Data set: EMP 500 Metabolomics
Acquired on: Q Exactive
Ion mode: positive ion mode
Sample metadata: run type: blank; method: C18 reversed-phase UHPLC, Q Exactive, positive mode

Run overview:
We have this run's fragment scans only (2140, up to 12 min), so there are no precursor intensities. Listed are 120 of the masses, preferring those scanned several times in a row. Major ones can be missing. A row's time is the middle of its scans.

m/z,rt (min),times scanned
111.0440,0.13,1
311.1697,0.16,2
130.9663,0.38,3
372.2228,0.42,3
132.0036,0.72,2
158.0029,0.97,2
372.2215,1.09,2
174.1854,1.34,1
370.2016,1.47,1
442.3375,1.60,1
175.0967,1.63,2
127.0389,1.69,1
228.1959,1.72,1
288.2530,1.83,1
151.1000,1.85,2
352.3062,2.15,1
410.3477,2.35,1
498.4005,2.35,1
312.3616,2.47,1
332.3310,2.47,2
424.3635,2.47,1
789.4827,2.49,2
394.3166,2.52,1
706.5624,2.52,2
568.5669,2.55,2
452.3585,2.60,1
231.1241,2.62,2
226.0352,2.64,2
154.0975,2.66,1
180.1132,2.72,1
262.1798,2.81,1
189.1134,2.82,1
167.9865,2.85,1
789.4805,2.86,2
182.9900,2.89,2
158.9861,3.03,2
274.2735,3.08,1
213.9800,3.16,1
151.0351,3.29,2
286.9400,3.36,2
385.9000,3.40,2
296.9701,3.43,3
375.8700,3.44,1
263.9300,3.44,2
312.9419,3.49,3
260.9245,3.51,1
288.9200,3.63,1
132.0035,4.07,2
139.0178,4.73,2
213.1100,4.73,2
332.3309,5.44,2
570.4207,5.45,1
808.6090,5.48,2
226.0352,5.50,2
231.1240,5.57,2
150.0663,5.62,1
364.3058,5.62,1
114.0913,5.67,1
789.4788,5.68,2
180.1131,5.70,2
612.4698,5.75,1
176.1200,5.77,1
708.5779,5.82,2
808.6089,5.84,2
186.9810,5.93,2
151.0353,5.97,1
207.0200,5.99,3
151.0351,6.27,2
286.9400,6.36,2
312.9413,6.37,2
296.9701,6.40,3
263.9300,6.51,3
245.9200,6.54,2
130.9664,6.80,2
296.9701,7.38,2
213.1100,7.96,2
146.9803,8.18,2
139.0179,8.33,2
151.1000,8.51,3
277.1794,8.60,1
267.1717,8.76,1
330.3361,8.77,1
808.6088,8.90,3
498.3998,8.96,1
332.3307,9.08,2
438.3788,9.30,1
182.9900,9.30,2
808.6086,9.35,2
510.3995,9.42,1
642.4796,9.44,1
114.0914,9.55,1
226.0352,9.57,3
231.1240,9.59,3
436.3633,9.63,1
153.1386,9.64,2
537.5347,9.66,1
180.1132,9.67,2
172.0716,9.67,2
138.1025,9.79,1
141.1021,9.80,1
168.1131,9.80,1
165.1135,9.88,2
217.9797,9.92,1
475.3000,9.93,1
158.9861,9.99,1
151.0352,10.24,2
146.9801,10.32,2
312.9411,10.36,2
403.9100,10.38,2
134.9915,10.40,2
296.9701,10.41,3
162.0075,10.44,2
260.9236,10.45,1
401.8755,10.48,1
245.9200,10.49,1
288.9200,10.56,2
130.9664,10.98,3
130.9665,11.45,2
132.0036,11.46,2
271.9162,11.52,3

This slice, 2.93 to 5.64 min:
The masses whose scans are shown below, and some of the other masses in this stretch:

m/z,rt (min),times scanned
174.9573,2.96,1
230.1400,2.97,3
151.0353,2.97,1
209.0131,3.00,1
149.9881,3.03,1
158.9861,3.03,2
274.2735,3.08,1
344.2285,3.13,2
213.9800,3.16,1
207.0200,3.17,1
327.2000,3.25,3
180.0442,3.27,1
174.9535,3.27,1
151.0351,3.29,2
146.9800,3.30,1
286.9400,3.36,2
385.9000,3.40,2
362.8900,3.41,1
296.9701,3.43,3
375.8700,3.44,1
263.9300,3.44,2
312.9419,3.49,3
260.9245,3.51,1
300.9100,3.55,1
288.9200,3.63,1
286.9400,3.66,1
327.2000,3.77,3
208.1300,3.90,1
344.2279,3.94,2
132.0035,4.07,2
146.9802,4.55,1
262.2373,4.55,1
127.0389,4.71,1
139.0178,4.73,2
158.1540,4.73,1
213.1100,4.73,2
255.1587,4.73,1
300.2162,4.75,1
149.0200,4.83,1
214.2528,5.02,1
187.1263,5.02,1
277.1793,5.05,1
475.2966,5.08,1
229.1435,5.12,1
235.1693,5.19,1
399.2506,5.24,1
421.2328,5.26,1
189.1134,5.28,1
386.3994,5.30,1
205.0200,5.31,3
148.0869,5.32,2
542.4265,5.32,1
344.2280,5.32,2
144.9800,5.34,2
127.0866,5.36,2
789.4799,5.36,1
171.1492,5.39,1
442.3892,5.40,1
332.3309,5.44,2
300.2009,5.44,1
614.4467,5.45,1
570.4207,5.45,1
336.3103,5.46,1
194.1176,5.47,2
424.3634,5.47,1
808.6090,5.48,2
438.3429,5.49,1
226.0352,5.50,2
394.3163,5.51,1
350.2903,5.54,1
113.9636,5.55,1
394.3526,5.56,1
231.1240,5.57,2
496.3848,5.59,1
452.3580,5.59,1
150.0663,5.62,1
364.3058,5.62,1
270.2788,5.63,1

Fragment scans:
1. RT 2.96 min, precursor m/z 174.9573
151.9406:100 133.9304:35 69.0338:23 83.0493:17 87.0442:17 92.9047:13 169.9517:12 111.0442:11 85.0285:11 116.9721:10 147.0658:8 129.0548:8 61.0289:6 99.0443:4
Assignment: Unknown.

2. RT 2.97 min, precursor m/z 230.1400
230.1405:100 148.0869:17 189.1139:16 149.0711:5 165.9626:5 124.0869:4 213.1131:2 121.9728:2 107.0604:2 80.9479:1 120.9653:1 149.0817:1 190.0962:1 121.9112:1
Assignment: Ion formula C12H16N5+; adduct and structure open. Estimated probability 0.94.
Peak assignments:
- 107.0604: C6H7N2+
- 124.0869: C6H10N3+
- 148.0869: C8H10N3+ loss of C4H6N2
- 149.0817: C7H9N4+ loss of C5H7N
- 189.1139: C10H13N4+ loss of C2H3N
- 213.1131: C12H13N4+ loss of NH3
- 230.1405: C12H16N5+ precursor

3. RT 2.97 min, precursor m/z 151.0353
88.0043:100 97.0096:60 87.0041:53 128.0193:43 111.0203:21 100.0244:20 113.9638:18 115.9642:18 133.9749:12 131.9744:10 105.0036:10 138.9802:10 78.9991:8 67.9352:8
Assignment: No annotation.

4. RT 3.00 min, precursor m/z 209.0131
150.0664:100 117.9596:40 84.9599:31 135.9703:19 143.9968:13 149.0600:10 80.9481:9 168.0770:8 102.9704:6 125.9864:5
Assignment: Likely inorganic or metal-containing ion. A better scan would help confirm this. Estimated probability 0.78.

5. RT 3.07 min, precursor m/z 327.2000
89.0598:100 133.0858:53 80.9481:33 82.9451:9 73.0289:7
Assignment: C14H30O8, seen as [M+H]+; assigned to heptaethylene glycol, OCCOCCOCCOCCOCCOCCOCCO. Estimated probability 0.95.
Candidates for C14H30O8 [M+H]+, with the chance of each:
- heptaethylene glycol, OCCOCCOCCOCCOCCOCCOCCO, p=95%
- other, p=5%
Peak assignments:
- 73.0289: C3H5O2+
- 89.0598: C4H9O2+ (*CCOCCO)
- 133.0858: C6H13O3+ (*CCOCCOCCO)

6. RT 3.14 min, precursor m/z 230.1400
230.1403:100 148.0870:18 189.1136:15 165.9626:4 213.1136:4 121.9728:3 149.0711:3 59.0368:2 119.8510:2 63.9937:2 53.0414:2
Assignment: Ion formula C12H16N5+; adduct and structure open. Estimated probability 0.94.
Peak assignments:
- 148.0870: C8H10N3+ loss of C4H6N2
- 189.1136: C10H13N4+ loss of C2H3N
- 213.1136: C12H13N4+ loss of NH3
- 230.1403: C12H16N5+ precursor

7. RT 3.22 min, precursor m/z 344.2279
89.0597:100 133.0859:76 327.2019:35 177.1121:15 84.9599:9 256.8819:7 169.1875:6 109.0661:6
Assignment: C14H30O8, seen as [M+NH4]+; assigned to heptaethylene glycol, OCCOCCOCCOCCOCCOCCOCCO. Estimated probability 0.94.
Candidates for C14H30O8 [M+NH4]+, with the chance of each:
- heptaethylene glycol, OCCOCCOCCOCCOCCOCCOCCO, p=94%
- other, p=6%
Peak assignments:
- 89.0597: C4H9O2+ (*CCOCCO)
- 133.0859: C6H13O3+ (*CCOCCOCCO)
- 177.1121: C8H17O4+ (*CCOCCOCCOCCO)
- 327.2019: C14H31O8+ loss of NH3

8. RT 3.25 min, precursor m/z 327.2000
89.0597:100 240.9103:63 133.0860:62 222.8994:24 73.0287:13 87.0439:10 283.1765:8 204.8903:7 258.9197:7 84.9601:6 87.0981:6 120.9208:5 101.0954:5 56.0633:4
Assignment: C14H30O8, seen as [M+H]+; assigned to heptaethylene glycol, OCCOCCOCCOCCOCCOCCOCCO. Estimated probability 0.93. Class: Organooxygen compounds.
Candidates for C14H30O8 [M+H]+, with the chance of each:
- heptaethylene glycol, OCCOCCOCCOCCOCCOCCOCCO, p=93%
- other, p=7%
Peak assignments:
- 73.0287: C3H5O2+
- 87.0439: C4H7O2+
- 89.0597: C4H9O2+ (*CCOCCO)
- 101.0954: C6H13O+
- 133.0860: C6H13O3+ (*CCOCCOCCO)
- 283.1765: C12H27O7+ loss of C2H4O

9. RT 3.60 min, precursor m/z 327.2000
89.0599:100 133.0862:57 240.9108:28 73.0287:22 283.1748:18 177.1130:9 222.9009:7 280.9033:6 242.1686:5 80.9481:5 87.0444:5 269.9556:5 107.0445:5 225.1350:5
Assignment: C14H30O8, seen as [M+H]+; assigned to heptaethylene glycol, OCCOCCOCCOCCOCCOCCOCCO. Estimated probability 0.97.
Candidates for C14H30O8 [M+H]+, with the chance of each:
- heptaethylene glycol, OCCOCCOCCOCCOCCOCCOCCO, p=97%
- other, p=3%
Peak assignments:
- 73.0287: C3H5O2+
- 87.0444: C4H7O2+
- 89.0599: C4H9O2+ (*CCOCCO)
- 133.0862: C6H13O3+ (*CCOCCOCCO)
- 177.1130: C8H17O4+ (*CCOCCOCCOCCO)
- 283.1748: C12H27O7+ loss of C2H4O

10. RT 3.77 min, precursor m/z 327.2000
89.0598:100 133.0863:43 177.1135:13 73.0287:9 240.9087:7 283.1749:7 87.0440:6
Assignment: C14H30O8, seen as [M+H]+; assigned to heptaethylene glycol, OCCOCCOCCOCCOCCOCCOCCO. Estimated probability 0.99.
Candidates for C14H30O8 [M+H]+, with the chance of each:
- heptaethylene glycol, OCCOCCOCCOCCOCCOCCOCCO, p=99%
- other, p=1%
Peak assignments:
- 73.0287: C3H5O2+
- 87.0440: C4H7O2+
- 89.0598: C4H9O2+ (*CCOCCO)
- 133.0863: C6H13O3+ (*CCOCCOCCO)
- 283.1749: C12H27O7+ loss of C2H4O

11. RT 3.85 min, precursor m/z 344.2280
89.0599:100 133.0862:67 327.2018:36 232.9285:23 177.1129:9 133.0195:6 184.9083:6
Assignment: C14H30O8, seen as [M+NH4]+; assigned to heptaethylene glycol, OCCOCCOCCOCCOCCOCCOCCO. Estimated probability 0.94.
Candidates for C14H30O8 [M+NH4]+, with the chance of each:
- heptaethylene glycol, OCCOCCOCCOCCOCCOCCOCCO, p=94%
- other, p=6%
Peak assignments:
- 89.0599: C4H9O2+ (*CCOCCO)
- 133.0862: C6H13O3+ (*CCOCCOCCO)
- 177.1129: C8H17O4+ (*CCOCCOCCOCCO)
- 327.2018: C14H31O8+ loss of NH3

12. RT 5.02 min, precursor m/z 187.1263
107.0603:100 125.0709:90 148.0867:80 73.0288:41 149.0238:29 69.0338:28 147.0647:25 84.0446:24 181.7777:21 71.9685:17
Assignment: Ion formula C9H19N2S+; adduct and structure open. A better scan would help confirm this. Some main peaks are unassigned, so the spectrum may be mixed.

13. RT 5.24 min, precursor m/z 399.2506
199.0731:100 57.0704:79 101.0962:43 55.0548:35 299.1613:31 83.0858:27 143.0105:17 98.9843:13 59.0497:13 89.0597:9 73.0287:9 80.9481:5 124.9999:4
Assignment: Tri(butoxyethyl)phosphate, CCCCOCCOP(=O)(OCCOCCCC)OCCOCCCC or a close isomer (C18H39O7P, [M+H]+). Estimated probability 0.95. Class: Organic phosphoric acids and derivatives.
Candidates for C18H39O7P [M+H]+, with the chance of each:
- Tri(butoxyethyl)phosphate, CCCCOCCOP(=O)(OCCOCCCC)OCCOCCCC, p=48%
- other, p=52%
Peak assignments:
- 55.0548: C4H7+
- 57.0704: C4H9+
- 59.0497: C3H7O+
- 73.0287: C3H5O2+
- 83.0858: C6H11+
- 89.0597: C4H9O2+
- 98.9843: H4O4P+
- 101.0962: C6H13O+
- 124.9999: C2H6O4P+
- 143.0105: C2H8O5P+
- 199.0731: C6H16O5P+
- 299.1613: C12H28O6P+

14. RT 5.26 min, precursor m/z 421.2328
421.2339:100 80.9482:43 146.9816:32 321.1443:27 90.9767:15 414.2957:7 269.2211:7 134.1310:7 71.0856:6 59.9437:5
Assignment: Elutes with scan 13, and the two masses fit one molecule, C18H39O7P, as [M+H]+ there and [M+Na]+ here. So this ion is probably C18H39NaO7P+.

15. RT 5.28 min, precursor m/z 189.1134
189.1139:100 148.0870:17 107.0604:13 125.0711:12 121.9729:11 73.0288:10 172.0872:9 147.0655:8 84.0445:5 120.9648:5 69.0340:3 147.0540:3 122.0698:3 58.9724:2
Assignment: Ion formula C10H13N4+; adduct and structure open.

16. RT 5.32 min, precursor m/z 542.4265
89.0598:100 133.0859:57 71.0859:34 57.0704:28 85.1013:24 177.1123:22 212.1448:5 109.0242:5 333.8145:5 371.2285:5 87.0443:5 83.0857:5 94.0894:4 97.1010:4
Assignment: Tentatively CCCCCCCCCCCOCCOCCOCCOCCOCCOCCOCCOCCO or a related isomer (C27H56O9, [M+NH4]+). Estimated probability 0.52.
Candidates for C27H56O9 [M+NH4]+, with the chance of each:
- CCCCCCCCCCCOCCOCCOCCOCCOCCOCCOCCOCCO, p=36%
- other, p=64%
Peak assignments:
- 57.0704: C4H9+
- 71.0859: C5H11+
- 83.0857: C6H11+
- 85.1013: C6H13+
- 87.0443: C4H7O2+
- 89.0598: C4H9O2+
- 97.1010: C7H13+
- 133.0859: C6H13O3+
- 177.1123: C8H17O4+
- 212.1448: C15H18N+
- 371.2285: C16H35O9+

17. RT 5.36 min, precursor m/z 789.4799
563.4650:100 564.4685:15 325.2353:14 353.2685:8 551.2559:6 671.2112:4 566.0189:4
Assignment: Likely the lipid SQDG 30:0 (C39H74O12S, [M+Na]+). Another ion of the same compound would help confirm this. Estimated probability 0.74.
Peak assignments:
- 325.2353: C17H34NaO4+
- 551.2559: C25H43O11S+

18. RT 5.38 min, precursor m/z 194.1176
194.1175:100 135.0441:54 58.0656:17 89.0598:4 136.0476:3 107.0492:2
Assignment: [M]+ of C11H16NO2; best candidate, uncertain: (4-carboxyphenyl)methyl-trimethylazanium, C[N+](C)(C)Cc1ccc(C(=O)O)cc1. Estimated probability 0.58.
Candidates for C11H16NO2 [M]+, with the chance of each:
- (4-carboxyphenyl)methyl-trimethylazanium, C[N+](C)(C)Cc1ccc(C(=O)O)cc1, p=58%
- (3-carboxyphenyl)methyl-trimethylazanium, C[N+](C)(C)Cc1cccc(C(=O)O)c1, p=6%
- other, p=36%
Peak assignments:
- 58.0656: C3H8N+
- 107.0492: C7H7O+ loss of C4H9NO
- 135.0441: C8H7O2+ loss of C3H9N
- 194.1175: C11H16NO2+ precursor

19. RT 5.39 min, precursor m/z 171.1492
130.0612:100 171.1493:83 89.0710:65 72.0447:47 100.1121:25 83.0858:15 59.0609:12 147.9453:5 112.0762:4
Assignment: Ion C9H19N2O+, likely [M+H]+ of C9H18N2O; structure open. Estimated probability 0.91.
Candidates for C9H18N2O [M+H]+, with the chance of each:
- 3-amino-N-cyclohexylpropanamide, NCCC(=O)NC1CCCCC1, p=11%
- 3-amino-N-(1-methylcyclopentyl)propanamide, CC1(NC(=O)CCN)CCCC1, p=5%
- 2-amino-N-cyclohexylpropanamide, CC(N)C(=O)NC1CCCCC1, p=3%
- 3-Cyclohexyl-1,1-dimethylurea, CN(C)C(=O)NC1CCCCC1, p=3%
- other, p=78%
Peak assignments:
- 59.0609: C2H7N2+
- 72.0447: C3H6NO+ loss of C6H13N
- 83.0858: C6H11+ loss of C3H8N2O
- 89.0710: C3H9N2O+ loss of C6H10
- 100.1121: C6H14N+ loss of C3H5NO
- 112.0762: C6H10NO+ loss of C3H9N
- 171.1493: C9H19N2O+ precursor

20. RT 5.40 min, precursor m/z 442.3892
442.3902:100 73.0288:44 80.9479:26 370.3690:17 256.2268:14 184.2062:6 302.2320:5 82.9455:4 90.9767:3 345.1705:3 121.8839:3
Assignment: Best ion formula, uncertain: C26H52NO4+. A better scan would help confirm this. Estimated probability 0.80.
Peak assignments:
- 73.0288: C3H5O2+
- 184.2062: C12H26N+
- 256.2268: C15H30NO2+
- 302.2320: C16H32NO4+
- 370.3690: C23H48NO2+ loss of C3H4O2
- 442.3902: C26H52NO4+ precursor

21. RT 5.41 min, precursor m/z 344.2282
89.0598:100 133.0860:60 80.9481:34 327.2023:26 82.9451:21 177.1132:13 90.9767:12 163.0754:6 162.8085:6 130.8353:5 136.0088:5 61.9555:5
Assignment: heptaethylene glycol, OCCOCCOCCOCCOCCOCCOCCO or a close isomer (C14H30O8, [M+NH4]+). Estimated probability 0.97.
Candidates for C14H30O8 [M+NH4]+, with the chance of each:
- heptaethylene glycol, OCCOCCOCCOCCOCCOCCOCCO, p=49%
- other, p=51%
Peak assignments:
- 89.0598: C4H9O2+
- 133.0860: C6H13O3+
- 163.0754: C10H11O2+
- 177.1132: C8H17O4+
- 327.2023: C14H31O8+ loss of NH3

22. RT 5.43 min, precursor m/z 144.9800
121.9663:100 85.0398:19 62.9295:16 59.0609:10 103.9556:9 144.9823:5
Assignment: No annotation.

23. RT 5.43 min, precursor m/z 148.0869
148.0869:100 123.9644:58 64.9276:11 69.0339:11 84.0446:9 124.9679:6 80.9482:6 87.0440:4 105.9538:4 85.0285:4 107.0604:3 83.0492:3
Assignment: Best ion formula, uncertain: C8H10N3+. A better scan would help confirm this.

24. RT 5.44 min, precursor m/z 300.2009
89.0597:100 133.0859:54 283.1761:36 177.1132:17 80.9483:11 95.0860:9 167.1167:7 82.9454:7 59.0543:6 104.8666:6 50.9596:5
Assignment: C12H26O7, seen as [M+NH4]+; assigned to Hexaethylene glycol, OCCOCCOCCOCCOCCOCCO. Estimated probability 0.92.
Candidates for C12H26O7 [M+NH4]+, with the chance of each:
- Hexaethylene glycol, OCCOCCOCCOCCOCCOCCO, p=92%
- other, p=8%
Peak assignments:
- 89.0597: C4H9O2+ (*CCOCCO)
- 95.0860: C7H11+
- 133.0859: C6H13O3+ (*CCOCCOCCO)
- 283.1761: C12H27O7+ loss of NH3

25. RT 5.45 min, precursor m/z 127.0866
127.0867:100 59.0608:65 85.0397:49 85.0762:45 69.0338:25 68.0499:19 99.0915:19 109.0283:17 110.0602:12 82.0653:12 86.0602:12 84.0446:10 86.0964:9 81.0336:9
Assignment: Ion C6H11N2O+, likely [M+H]+ of C6H10N2O; structure open. Estimated probability 0.91.
Candidates for C6H10N2O [M+H]+, with the chance of each:
- 2,4-dimethyl-4,5-dihydro-1H-pyrimidin-6-one, CC1=NC(C)CC(=O)N1, p=32%
- 2,5-dimethyl-4,5-dihydro-1H-pyrimidin-6-one, CC1=NCC(C)C(=O)N1, p=12%
- 2-methyl-1,4,5,6-tetrahydro-1,3-diazepin-7-one, CC1=NCCCC(=O)N1, p=5%
- other, p=51%
Peak assignments:
- 59.0608: C2H7N2+ loss of C4H4O
- 68.0499: C4H6N+ loss of C2H5NO
- 69.0338: C4H5O+ loss of C2H6N2
- 81.0336: C5H5O+ loss of CH6N2
- 82.0653: C5H8N+ loss of CH3NO
- 84.0446: C4H6NO+ loss of C2H5N
- 85.0397: C3H5N2O+ loss of C3H6
- 85.0762: C4H9N2+ loss of C2H2O
- 86.0602: C4H8NO+ loss of C2H3N
- 99.0915: C5H11N2+ loss of CO
- 110.0602: C6H8NO+ loss of NH3
- 127.0867: C6H11N2O+ precursor

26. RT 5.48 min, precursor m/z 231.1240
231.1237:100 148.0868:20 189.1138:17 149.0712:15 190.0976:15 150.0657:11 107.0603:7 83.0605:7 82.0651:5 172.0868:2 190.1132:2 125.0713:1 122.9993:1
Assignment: Ion formula C12H15N4O+; adduct and structure open. Estimated probability 1.00.
Peak assignments:
- 82.0651: C5H8N+
- 83.0605: C4H7N2+
- 107.0603: C6H7N2+
- 125.0713: C6H9N2O+
- 148.0868: C8H10N3+ loss of C4H5NO
- 149.0712: C8H9N2O+ loss of C4H6N2
- 150.0657: C7H8N3O+ loss of C5H7N
- 172.0868: C10H10N3+ loss of C2H5NO
- 189.1138: C10H13N4+ loss of C2H2O
- 190.0976: C10H12N3O+ loss of C2H3N
- 231.1237: C12H15N4O+ precursor

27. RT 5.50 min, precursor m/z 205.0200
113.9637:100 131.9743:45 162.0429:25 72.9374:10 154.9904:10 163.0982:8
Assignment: Likely inorganic or metal-containing ion. Estimated probability 0.80.

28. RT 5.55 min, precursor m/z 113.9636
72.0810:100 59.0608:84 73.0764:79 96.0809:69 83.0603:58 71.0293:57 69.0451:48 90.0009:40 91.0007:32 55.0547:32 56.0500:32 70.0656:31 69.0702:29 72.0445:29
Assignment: Unknown.

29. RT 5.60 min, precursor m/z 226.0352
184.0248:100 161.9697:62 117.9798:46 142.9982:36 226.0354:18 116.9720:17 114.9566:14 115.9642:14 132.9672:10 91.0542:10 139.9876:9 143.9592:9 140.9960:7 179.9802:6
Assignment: Likely inorganic or metal-containing ion. A better scan would help confirm this. Estimated probability 0.78.

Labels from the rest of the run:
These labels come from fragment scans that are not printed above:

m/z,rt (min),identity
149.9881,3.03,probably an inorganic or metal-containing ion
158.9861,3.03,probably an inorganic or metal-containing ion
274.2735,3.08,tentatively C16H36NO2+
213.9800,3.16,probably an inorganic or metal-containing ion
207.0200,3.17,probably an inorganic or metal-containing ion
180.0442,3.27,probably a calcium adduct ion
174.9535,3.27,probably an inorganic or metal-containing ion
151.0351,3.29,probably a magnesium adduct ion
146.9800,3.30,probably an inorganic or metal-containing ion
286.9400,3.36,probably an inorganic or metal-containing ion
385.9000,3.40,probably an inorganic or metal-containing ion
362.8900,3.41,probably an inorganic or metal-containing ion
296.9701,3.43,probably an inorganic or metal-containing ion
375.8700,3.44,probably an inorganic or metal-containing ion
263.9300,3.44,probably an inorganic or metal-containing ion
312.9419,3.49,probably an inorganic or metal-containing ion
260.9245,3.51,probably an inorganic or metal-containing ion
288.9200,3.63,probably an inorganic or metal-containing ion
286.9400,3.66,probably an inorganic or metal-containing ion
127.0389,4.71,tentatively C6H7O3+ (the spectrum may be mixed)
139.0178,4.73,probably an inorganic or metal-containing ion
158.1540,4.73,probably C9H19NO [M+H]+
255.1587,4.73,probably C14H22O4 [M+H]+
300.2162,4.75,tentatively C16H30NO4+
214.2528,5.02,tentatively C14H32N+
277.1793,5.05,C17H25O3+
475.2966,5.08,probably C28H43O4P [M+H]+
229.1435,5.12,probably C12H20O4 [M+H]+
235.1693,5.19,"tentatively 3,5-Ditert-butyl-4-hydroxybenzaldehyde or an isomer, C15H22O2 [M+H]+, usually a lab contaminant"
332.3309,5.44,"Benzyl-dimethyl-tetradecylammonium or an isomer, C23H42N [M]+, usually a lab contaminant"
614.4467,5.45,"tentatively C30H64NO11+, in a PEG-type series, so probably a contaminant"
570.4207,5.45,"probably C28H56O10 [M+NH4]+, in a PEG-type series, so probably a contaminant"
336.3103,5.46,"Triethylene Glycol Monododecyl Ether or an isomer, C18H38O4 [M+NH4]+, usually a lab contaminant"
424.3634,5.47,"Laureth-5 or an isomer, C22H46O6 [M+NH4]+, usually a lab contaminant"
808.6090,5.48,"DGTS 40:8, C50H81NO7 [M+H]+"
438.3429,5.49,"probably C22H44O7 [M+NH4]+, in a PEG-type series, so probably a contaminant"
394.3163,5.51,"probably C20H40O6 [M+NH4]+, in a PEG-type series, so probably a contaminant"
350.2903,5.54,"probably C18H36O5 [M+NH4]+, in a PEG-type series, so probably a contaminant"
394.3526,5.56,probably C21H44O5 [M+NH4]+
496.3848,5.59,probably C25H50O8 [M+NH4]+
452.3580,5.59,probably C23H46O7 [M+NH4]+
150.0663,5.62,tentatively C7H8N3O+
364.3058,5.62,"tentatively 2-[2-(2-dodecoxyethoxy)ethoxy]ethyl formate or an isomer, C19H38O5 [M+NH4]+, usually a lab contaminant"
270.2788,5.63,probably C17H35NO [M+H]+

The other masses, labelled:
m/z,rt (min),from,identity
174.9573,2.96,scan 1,unknown
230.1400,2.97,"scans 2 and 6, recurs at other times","C12H16N5+ (perhaps background, or a peak's tail)"
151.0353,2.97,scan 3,unknown
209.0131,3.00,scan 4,probably an inorganic or metal-containing ion
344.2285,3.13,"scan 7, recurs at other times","heptaethylene glycol, C14H30O8 [M+NH4]+, usually a lab contaminant (perhaps background, or a peak's tail)"
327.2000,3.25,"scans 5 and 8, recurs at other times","heptaethylene glycol, C14H30O8 [M+H]+, usually a lab contaminant (perhaps background, or a peak's tail)"
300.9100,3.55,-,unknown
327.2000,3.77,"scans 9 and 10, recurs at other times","heptaethylene glycol, C14H30O8 [M+H]+, usually a lab contaminant (perhaps background, or a peak's tail)"
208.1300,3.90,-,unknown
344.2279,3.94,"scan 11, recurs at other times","heptaethylene glycol, C14H30O8 [M+NH4]+, usually a lab contaminant (perhaps background, or a peak's tail)"
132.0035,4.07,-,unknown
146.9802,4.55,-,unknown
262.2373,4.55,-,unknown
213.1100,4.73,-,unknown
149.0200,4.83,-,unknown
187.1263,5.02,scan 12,probably C9H19N2S+ (the spectrum may be mixed)
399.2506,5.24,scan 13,"Tri(butoxyethyl)phosphate or an isomer, C18H39O7P [M+H]+, usually a lab contaminant"
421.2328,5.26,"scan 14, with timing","probably [M+Na]+ of the molecule that gives 399.2506 (Tri(butoxyethyl)phosphate or an isomer), usually a lab contaminant"
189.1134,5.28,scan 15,probably C10H13N4+
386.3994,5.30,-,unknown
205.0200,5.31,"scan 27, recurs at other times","probably an inorganic or metal-containing ion (perhaps background, or a peak's tail)"
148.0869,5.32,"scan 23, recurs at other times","tentatively C8H10N3+ (perhaps background, or a peak's tail)"
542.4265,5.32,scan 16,"tentatively CCCCCCCCCCCOCCOCCOCCOCCOCCOCCOCCOCCO or an isomer, C27H56O9 [M+NH4]+, usually a lab contaminant"
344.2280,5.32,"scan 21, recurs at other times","heptaethylene glycol or an isomer, C14H30O8 [M+NH4]+, usually a lab contaminant (perhaps background, or a peak's tail)"
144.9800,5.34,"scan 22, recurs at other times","unknown (perhaps background, or a peak's tail)"
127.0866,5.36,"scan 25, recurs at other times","probably C6H10N2O [M+H]+ (perhaps background, or a peak's tail)"
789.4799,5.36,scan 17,"likely SQDG 30:0, C39H74O12S [M+Na]+"
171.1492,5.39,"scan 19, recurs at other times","probably C9H18N2O [M+H]+ (perhaps background, or a peak's tail)"
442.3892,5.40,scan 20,tentatively C26H52NO4+
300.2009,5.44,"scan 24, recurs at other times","Hexaethylene glycol, C12H26O7 [M+NH4]+, usually a lab contaminant (perhaps background, or a peak's tail)"
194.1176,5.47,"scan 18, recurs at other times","tentatively (4-carboxyphenyl)methyl-trimethylazanium, C11H16NO2 [M]+, usually a lab contaminant (perhaps background, or a peak's tail)"
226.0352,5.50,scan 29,probably an inorganic or metal-containing ion
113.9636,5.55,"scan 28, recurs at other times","unknown (perhaps background, or a peak's tail)"
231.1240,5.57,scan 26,C12H15N4O+

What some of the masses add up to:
- At 5.24 min, 2 masses probably come from one molecule, Tri(butoxyethyl)phosphate or an isomer (C18H39O7P), usually a lab contaminant: 399.2506 [M+H]+ and 421.2328 [M+Na]+.